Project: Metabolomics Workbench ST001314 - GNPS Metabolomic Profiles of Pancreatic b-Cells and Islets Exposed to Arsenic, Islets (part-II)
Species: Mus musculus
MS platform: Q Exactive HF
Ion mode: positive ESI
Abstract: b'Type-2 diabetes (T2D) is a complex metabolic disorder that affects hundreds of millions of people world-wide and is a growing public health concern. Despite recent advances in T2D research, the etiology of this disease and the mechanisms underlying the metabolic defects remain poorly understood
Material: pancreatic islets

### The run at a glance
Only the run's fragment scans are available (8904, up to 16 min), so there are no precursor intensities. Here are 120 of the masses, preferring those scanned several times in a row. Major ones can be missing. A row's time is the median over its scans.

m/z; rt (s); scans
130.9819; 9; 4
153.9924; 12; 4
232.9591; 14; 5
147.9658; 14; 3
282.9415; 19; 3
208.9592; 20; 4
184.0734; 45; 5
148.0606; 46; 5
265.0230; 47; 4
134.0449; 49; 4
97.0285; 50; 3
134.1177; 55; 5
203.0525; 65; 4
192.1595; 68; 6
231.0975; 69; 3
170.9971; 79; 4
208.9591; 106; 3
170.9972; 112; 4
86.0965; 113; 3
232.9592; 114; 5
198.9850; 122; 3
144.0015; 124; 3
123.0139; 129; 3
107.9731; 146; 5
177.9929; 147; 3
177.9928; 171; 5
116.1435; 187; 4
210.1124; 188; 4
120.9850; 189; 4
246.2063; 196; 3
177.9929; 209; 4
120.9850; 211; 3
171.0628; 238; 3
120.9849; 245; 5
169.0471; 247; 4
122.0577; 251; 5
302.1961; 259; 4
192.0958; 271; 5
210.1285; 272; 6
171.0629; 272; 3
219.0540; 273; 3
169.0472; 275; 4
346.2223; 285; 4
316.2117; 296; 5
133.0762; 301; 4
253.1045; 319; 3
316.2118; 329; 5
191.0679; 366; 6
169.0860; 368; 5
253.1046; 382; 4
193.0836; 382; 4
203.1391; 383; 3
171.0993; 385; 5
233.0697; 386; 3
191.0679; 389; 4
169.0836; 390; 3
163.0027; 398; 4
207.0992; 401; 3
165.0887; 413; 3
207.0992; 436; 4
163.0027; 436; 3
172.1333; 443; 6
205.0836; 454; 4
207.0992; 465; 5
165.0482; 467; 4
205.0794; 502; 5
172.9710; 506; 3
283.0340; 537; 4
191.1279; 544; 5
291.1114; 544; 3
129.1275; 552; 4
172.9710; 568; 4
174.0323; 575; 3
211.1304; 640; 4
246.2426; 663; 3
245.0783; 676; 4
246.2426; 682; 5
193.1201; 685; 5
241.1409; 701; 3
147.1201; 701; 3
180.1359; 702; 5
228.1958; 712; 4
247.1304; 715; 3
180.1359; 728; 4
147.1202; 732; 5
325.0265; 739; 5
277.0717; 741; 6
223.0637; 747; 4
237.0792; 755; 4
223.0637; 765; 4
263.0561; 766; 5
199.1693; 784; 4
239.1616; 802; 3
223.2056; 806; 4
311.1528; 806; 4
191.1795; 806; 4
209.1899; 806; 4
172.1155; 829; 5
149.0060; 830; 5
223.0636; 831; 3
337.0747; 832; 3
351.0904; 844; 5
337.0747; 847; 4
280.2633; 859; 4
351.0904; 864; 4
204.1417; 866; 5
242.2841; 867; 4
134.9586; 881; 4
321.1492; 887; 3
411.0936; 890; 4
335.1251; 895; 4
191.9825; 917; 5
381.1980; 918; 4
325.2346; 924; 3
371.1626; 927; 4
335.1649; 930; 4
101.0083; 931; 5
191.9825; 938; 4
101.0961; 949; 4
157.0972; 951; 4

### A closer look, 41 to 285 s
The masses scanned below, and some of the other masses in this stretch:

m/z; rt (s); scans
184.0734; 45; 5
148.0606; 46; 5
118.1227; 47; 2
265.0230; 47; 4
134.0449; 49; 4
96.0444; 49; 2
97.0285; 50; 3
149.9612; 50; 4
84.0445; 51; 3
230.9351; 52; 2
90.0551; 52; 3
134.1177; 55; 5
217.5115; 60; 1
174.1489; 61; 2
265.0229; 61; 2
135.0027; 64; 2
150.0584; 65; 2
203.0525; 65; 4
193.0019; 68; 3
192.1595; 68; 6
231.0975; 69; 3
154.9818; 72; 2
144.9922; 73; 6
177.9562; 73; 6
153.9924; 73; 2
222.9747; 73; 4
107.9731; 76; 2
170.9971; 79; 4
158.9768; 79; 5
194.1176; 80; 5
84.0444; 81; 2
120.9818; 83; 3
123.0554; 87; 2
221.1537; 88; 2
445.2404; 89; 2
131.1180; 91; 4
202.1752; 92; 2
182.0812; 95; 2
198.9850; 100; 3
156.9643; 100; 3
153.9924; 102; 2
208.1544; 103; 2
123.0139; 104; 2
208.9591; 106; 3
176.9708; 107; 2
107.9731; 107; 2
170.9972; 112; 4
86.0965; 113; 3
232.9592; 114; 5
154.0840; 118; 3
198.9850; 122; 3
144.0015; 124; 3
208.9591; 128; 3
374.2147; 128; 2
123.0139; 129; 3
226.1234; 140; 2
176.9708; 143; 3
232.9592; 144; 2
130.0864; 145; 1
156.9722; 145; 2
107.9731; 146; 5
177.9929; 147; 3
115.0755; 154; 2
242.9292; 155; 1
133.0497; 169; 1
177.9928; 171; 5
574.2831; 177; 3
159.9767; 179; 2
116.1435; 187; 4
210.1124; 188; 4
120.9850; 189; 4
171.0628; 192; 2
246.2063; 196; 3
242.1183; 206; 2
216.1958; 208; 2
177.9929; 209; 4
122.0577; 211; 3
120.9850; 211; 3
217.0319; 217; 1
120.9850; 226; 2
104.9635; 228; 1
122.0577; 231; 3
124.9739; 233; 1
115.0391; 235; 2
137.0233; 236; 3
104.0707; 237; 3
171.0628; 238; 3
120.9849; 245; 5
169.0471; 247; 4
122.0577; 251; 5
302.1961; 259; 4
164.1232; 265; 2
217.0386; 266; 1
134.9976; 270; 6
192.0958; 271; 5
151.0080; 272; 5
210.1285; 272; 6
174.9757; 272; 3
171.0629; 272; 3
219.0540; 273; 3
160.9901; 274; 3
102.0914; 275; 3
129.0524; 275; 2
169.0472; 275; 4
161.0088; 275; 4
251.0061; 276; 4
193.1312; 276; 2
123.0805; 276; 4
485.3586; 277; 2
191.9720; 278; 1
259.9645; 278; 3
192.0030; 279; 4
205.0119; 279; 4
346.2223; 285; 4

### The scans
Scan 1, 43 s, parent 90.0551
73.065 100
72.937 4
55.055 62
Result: Ion formula probably C3H8NO2+. Some main peaks are unassigned, so the spectrum may be mixed.

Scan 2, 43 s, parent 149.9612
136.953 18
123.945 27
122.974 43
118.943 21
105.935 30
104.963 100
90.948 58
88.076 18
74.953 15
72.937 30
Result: Reads as inorganic or metal-containing ion.

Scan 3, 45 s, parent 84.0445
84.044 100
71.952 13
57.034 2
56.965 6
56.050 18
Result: Composition C4H6NO+; not identified further. This scan alone may not settle the call.
Fragment ions:
84.044 = precursor
57.034 = C3H5O+ (loss of HCN)
56.050 = C3H6N+ (loss of CO)

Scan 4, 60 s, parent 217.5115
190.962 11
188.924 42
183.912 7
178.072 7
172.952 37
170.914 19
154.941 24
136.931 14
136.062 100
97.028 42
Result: Unknown.

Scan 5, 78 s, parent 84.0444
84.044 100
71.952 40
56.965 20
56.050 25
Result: Composition C4H6NO+; not identified further. Another ion of the same compound would help confirm this.

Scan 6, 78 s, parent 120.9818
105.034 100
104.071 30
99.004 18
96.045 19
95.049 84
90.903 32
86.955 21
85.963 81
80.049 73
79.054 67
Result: Not annotated.

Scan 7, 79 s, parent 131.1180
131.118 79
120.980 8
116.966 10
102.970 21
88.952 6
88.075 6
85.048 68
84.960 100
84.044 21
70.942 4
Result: Reads as inorganic or metal-containing ion. This scan alone may not settle the call.

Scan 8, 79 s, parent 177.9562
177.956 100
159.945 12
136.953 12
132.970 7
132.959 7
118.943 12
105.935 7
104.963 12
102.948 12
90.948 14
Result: Reads as inorganic or metal-containing ion.

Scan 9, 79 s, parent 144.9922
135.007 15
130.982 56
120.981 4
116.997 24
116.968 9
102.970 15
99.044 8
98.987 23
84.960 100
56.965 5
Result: Reads as inorganic or metal-containing ion.

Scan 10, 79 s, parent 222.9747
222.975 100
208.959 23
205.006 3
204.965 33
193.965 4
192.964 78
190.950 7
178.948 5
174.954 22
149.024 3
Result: Reads as inorganic or metal-containing ion.

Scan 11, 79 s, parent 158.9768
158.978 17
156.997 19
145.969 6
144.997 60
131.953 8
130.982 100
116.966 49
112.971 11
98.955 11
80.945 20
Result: Reads as inorganic or metal-containing ion.

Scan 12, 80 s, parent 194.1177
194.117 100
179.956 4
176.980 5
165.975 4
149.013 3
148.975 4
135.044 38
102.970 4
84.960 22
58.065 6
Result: Ion C11H16NO2+, likely [M+H]+ of C11H15NO2; structure open. This scan alone may not settle the call.
Fragment ions:
194.117 = precursor
135.044 = C8H7O2+ (loss of C3H9N)
58.065 = C3H8N+
Ranked candidates for C11H15NO2 [M+H]+:
1,3-Benzodioxolylbutanamine, CCC(N)Cc1ccc2c(c1)OCO2 (0.07)
CNC(C)Cc1cccc(C(=O)O)c1 (in silico) (0.03)
not listed (0.90)

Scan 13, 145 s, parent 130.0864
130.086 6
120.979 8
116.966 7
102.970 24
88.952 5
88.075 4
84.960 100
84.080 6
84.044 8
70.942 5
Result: Ion formula probably C6H12NO2+. Some main peaks are unassigned, so the spectrum may be mixed.

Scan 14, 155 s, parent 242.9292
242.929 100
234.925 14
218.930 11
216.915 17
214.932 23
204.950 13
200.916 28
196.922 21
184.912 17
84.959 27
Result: Reads as inorganic or metal-containing ion.

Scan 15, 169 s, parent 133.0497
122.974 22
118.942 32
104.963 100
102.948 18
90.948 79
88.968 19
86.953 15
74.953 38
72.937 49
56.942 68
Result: Reads as inorganic or metal-containing ion.

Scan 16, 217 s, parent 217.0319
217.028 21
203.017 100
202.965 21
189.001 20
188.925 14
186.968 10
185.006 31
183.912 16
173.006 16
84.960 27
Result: Ion formula probably C6H10NaO7+. The call may need more than this one scan.
Fragment ions:
203.017 = C5H8NaO7+ (loss of CH2)
189.001 = C4H6NaO7+ (loss of C2H4)
185.006 = C5H6NaO6+ (loss of CH4O)
173.006 = C4H6NaO6+ (loss of C2H4O)
Ranked candidates for C6H10O7 [M+Na]+:
2,3,4,5-tetrahydroxy-6-oxohexanoic acid, O=CC(O)C(O)C(O)C(O)C(=O)O (0.14)
not listed (0.86)

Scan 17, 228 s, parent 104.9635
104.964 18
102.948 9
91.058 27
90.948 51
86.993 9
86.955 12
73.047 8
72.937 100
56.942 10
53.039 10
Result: Reads as inorganic or metal-containing ion.

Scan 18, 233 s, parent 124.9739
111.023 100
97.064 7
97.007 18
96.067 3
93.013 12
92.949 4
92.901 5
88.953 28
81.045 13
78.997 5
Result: Neutral losses: 2 H2O to 88.953.

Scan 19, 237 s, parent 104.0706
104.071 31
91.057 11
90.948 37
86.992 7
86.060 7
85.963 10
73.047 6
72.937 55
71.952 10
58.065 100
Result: [M+H]+ of C4H9NO2; best candidate, uncertain: 2-aminobutyric acid, CCC(N)C(=O)O.

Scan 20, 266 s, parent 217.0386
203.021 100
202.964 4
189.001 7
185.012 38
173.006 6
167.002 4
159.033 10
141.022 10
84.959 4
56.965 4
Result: Likely calcium adduct ion: CaC7H13O5+.

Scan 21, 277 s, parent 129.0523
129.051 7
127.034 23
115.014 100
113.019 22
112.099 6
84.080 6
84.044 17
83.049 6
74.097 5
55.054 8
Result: Likely magnesium adduct ion: MgC6H10Na+.

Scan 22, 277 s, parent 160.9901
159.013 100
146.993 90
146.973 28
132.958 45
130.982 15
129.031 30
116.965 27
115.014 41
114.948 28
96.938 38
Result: Neutral losses: C2H4 to 132.958, C2H6O to 114.948.

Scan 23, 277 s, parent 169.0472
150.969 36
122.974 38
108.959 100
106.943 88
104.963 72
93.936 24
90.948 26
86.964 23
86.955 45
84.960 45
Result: Reads as inorganic or metal-containing ion.

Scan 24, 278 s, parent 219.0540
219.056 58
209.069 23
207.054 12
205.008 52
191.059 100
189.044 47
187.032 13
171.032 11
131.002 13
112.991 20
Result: Likely calcium adduct ion: CaC7H15O5+. This scan alone may not settle the call.

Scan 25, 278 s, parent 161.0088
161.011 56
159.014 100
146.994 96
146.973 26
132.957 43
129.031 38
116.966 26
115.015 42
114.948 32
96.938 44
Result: Unknown.

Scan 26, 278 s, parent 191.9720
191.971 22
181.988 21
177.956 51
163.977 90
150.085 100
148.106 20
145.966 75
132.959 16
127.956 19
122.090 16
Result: Reads as inorganic or metal-containing ion.

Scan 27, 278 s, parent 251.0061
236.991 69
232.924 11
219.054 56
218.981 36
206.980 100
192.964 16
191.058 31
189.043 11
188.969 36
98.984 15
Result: Reads as inorganic or metal-containing ion. This scan alone may not settle the call.

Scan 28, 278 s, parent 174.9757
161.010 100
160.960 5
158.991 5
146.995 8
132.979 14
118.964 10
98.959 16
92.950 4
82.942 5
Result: Reads as inorganic or metal-containing ion.

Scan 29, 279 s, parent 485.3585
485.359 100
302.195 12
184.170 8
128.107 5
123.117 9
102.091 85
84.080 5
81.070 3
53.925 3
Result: [M+H]+ of C26H48N2O6, probably CC1(C)CC(OC(=O)CCC(=O)OC2CC(C)(C)N(CCO)C(C)(C)C2)CC(C)(C)N1CCO. Class: Piperidines.
Fragment ions:
485.359 = precursor
302.195 = C15H28NO5+
184.170 = C11H22NO+
128.107 = C7H14NO+
123.117 = C9H15+
102.091 = C5H12NO+
84.080 = C5H10N+ tetrahydropyridinium (piperidine type)
Ranked candidates for C26H48N2O6 [M+H]+:
CC1(C)CC(OC(=O)CCC(=O)OC2CC(C)(C)N(CCO)C(C)(C)C2)CC(C)(C)N1CCO (0.72)
CCON1C(C)(C)CC(OC(=O)CCC(=O)OC2CC(C)(C)N(OCC)C(C)(C)C2)CC1(C)C (0.04)
not listed (0.24)

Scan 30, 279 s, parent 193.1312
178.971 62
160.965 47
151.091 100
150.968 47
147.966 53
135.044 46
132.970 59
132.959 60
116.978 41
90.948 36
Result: Reads as inorganic or metal-containing ion. This scan alone may not settle the call.

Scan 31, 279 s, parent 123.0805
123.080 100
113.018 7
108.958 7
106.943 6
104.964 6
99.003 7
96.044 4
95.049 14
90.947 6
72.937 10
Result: Ion C8H11O+, likely [M+H]+ of C8H10O; structure open.

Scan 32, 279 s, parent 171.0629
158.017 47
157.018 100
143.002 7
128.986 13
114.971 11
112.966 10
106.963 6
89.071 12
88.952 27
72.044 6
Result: Ion formula probably C6H12NaO4+. The call may need more than this one scan. Some main peaks are unassigned, so the spectrum may be mixed.

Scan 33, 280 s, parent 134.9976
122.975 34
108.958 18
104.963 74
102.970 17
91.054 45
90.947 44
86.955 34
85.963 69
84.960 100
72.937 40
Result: Reads as inorganic or metal-containing ion.

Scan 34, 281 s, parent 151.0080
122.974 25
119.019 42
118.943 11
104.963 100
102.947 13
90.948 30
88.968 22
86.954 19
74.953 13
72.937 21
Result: Reads as inorganic or metal-containing ion.

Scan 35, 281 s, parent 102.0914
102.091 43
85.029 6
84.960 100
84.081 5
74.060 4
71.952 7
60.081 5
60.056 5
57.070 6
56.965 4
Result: Ion formula probably C5H12NO+. Some main peaks are unassigned, so the spectrum may be mixed.

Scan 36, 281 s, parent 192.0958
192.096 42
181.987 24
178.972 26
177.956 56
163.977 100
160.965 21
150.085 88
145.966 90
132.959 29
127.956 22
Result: Neutral losses: C2H2O to 150.085.

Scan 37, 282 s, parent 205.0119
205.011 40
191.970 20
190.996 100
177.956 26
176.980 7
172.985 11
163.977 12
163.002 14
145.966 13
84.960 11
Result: Reads as inorganic or metal-containing ion.

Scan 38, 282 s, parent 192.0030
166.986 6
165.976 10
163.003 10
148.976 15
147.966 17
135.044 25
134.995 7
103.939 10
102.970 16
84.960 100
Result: Reads as inorganic or metal-containing ion.

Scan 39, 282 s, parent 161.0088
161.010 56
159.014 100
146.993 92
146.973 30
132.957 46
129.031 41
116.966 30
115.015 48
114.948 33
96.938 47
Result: Not annotated.

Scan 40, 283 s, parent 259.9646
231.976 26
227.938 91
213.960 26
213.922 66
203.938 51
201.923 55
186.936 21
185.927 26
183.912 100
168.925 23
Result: Reads as inorganic or metal-containing ion.

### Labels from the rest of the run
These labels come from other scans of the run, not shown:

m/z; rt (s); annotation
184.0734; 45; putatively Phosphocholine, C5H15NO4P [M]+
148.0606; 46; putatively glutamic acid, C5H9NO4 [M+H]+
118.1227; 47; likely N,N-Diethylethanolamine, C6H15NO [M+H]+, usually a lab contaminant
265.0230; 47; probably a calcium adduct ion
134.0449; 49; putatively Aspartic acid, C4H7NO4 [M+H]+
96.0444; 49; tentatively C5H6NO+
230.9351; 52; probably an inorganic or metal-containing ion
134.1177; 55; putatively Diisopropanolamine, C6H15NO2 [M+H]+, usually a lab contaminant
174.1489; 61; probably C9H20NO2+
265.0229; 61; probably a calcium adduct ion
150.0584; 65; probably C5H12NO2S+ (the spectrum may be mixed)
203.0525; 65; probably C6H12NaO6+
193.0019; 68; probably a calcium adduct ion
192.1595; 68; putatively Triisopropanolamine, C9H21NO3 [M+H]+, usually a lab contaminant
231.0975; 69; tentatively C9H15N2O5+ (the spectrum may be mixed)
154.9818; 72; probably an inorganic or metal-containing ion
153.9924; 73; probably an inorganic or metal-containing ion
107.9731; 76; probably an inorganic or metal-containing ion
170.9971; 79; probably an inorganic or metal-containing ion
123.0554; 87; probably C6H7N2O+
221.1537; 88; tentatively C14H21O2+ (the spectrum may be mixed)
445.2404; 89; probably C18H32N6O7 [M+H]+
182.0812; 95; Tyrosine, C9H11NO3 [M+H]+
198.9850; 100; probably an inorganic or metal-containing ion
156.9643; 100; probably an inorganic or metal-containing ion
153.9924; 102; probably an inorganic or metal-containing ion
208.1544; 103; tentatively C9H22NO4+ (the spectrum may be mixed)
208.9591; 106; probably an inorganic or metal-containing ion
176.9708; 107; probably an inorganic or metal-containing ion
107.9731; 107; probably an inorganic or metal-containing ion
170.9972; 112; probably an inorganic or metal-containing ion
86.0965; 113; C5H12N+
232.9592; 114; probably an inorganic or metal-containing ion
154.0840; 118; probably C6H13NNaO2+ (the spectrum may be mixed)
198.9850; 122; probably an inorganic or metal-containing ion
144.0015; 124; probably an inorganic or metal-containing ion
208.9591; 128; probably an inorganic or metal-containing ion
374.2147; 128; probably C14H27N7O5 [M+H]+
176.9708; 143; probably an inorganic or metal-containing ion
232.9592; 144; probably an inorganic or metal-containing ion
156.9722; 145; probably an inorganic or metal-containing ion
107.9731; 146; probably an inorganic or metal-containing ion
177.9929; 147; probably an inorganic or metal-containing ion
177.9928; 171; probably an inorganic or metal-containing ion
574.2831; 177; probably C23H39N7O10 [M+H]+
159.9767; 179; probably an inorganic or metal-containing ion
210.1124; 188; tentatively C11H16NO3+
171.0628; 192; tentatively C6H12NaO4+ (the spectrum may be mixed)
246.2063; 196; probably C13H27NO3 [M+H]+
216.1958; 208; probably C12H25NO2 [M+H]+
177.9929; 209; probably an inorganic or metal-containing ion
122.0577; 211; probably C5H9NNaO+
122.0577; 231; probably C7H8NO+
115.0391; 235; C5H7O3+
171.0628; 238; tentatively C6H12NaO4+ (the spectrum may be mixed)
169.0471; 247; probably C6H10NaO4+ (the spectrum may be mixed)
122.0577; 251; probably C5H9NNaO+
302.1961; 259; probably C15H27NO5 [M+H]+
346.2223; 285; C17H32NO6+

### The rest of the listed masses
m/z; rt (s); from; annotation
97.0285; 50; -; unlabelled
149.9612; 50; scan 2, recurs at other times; probably an inorganic or metal-containing ion (perhaps background, or a peak's tail)
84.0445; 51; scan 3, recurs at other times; probably C4H6NO+ (perhaps background, or a peak's tail)
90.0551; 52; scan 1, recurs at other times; tentatively C3H8NO2+ (the spectrum may be mixed) (perhaps background, or a peak's tail)
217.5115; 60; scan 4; unlabelled
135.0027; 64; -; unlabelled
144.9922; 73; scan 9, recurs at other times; probably an inorganic or metal-containing ion (perhaps background, or a peak's tail)
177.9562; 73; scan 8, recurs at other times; probably an inorganic or metal-containing ion (perhaps background, or a peak's tail)
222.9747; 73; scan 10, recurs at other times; probably an inorganic or metal-containing ion (perhaps background, or a peak's tail)
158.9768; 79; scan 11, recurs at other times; probably an inorganic or metal-containing ion (perhaps background, or a peak's tail)
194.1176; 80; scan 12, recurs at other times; probably C11H15NO2 [M+H]+ (perhaps background, or a peak's tail)
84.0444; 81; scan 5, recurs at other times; probably C4H6NO+ (perhaps background, or a peak's tail)
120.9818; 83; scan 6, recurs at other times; unlabelled (perhaps background, or a peak's tail)
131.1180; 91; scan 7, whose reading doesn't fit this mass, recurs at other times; unlabelled (perhaps background, or a peak's tail)
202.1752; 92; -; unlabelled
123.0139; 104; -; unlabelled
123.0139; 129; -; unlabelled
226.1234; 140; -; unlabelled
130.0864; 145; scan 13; tentatively C6H12NO2+ (the spectrum may be mixed)
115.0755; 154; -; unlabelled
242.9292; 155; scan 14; probably an inorganic or metal-containing ion
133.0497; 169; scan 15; probably an inorganic or metal-containing ion
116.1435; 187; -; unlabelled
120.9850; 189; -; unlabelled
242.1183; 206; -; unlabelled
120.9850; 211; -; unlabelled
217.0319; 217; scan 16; tentatively C6H10NaO7+
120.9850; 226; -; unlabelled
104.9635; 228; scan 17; probably an inorganic or metal-containing ion
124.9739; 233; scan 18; unlabelled
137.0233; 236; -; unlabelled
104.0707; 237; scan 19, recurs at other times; tentatively 2-aminobutyric acid, C4H9NO2 [M+H]+ (perhaps background, or a peak's tail)
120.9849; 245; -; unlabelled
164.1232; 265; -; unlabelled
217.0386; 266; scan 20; probably a calcium adduct ion
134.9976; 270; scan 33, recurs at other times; probably an inorganic or metal-containing ion (perhaps background, or a peak's tail)
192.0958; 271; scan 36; unlabelled
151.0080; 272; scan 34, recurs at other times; probably an inorganic or metal-containing ion (perhaps background, or a peak's tail)
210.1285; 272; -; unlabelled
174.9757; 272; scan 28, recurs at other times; probably an inorganic or metal-containing ion (perhaps background, or a peak's tail)
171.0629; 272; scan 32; tentatively C6H12NaO4+ (the spectrum may be mixed)
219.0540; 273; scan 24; probably a calcium adduct ion
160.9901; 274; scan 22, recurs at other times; unlabelled (perhaps background, or a peak's tail)
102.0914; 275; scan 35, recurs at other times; tentatively C5H12NO+ (the spectrum may be mixed) (perhaps background, or a peak's tail)
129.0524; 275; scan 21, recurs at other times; probably a magnesium adduct ion (perhaps background, or a peak's tail)
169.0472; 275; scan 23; probably an inorganic or metal-containing ion
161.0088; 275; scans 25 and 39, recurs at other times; unlabelled (perhaps background, or a peak's tail)
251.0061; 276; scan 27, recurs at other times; probably an inorganic or metal-containing ion (perhaps background, or a peak's tail)
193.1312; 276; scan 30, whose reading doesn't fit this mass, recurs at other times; unlabelled (perhaps background, or a peak's tail)
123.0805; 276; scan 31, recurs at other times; probably C8H10O [M+H]+ (perhaps background, or a peak's tail)
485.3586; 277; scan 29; likely CC1(C)CC(OC(=O)CCC(=O)OC2CC(C)(C)N(CCO)C(C)(C)C2)CC(C)(C)N1CCO, C26H48N2O6 [M+H]+, usually a lab contaminant
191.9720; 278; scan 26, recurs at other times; probably an inorganic or metal-containing ion (perhaps background, or a peak's tail)
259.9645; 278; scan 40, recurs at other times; probably an inorganic or metal-containing ion (perhaps background, or a peak's tail)
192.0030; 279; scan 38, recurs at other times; probably an inorganic or metal-containing ion (perhaps background, or a peak's tail)
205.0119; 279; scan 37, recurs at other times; probably an inorganic or metal-containing ion (perhaps background, or a peak's tail)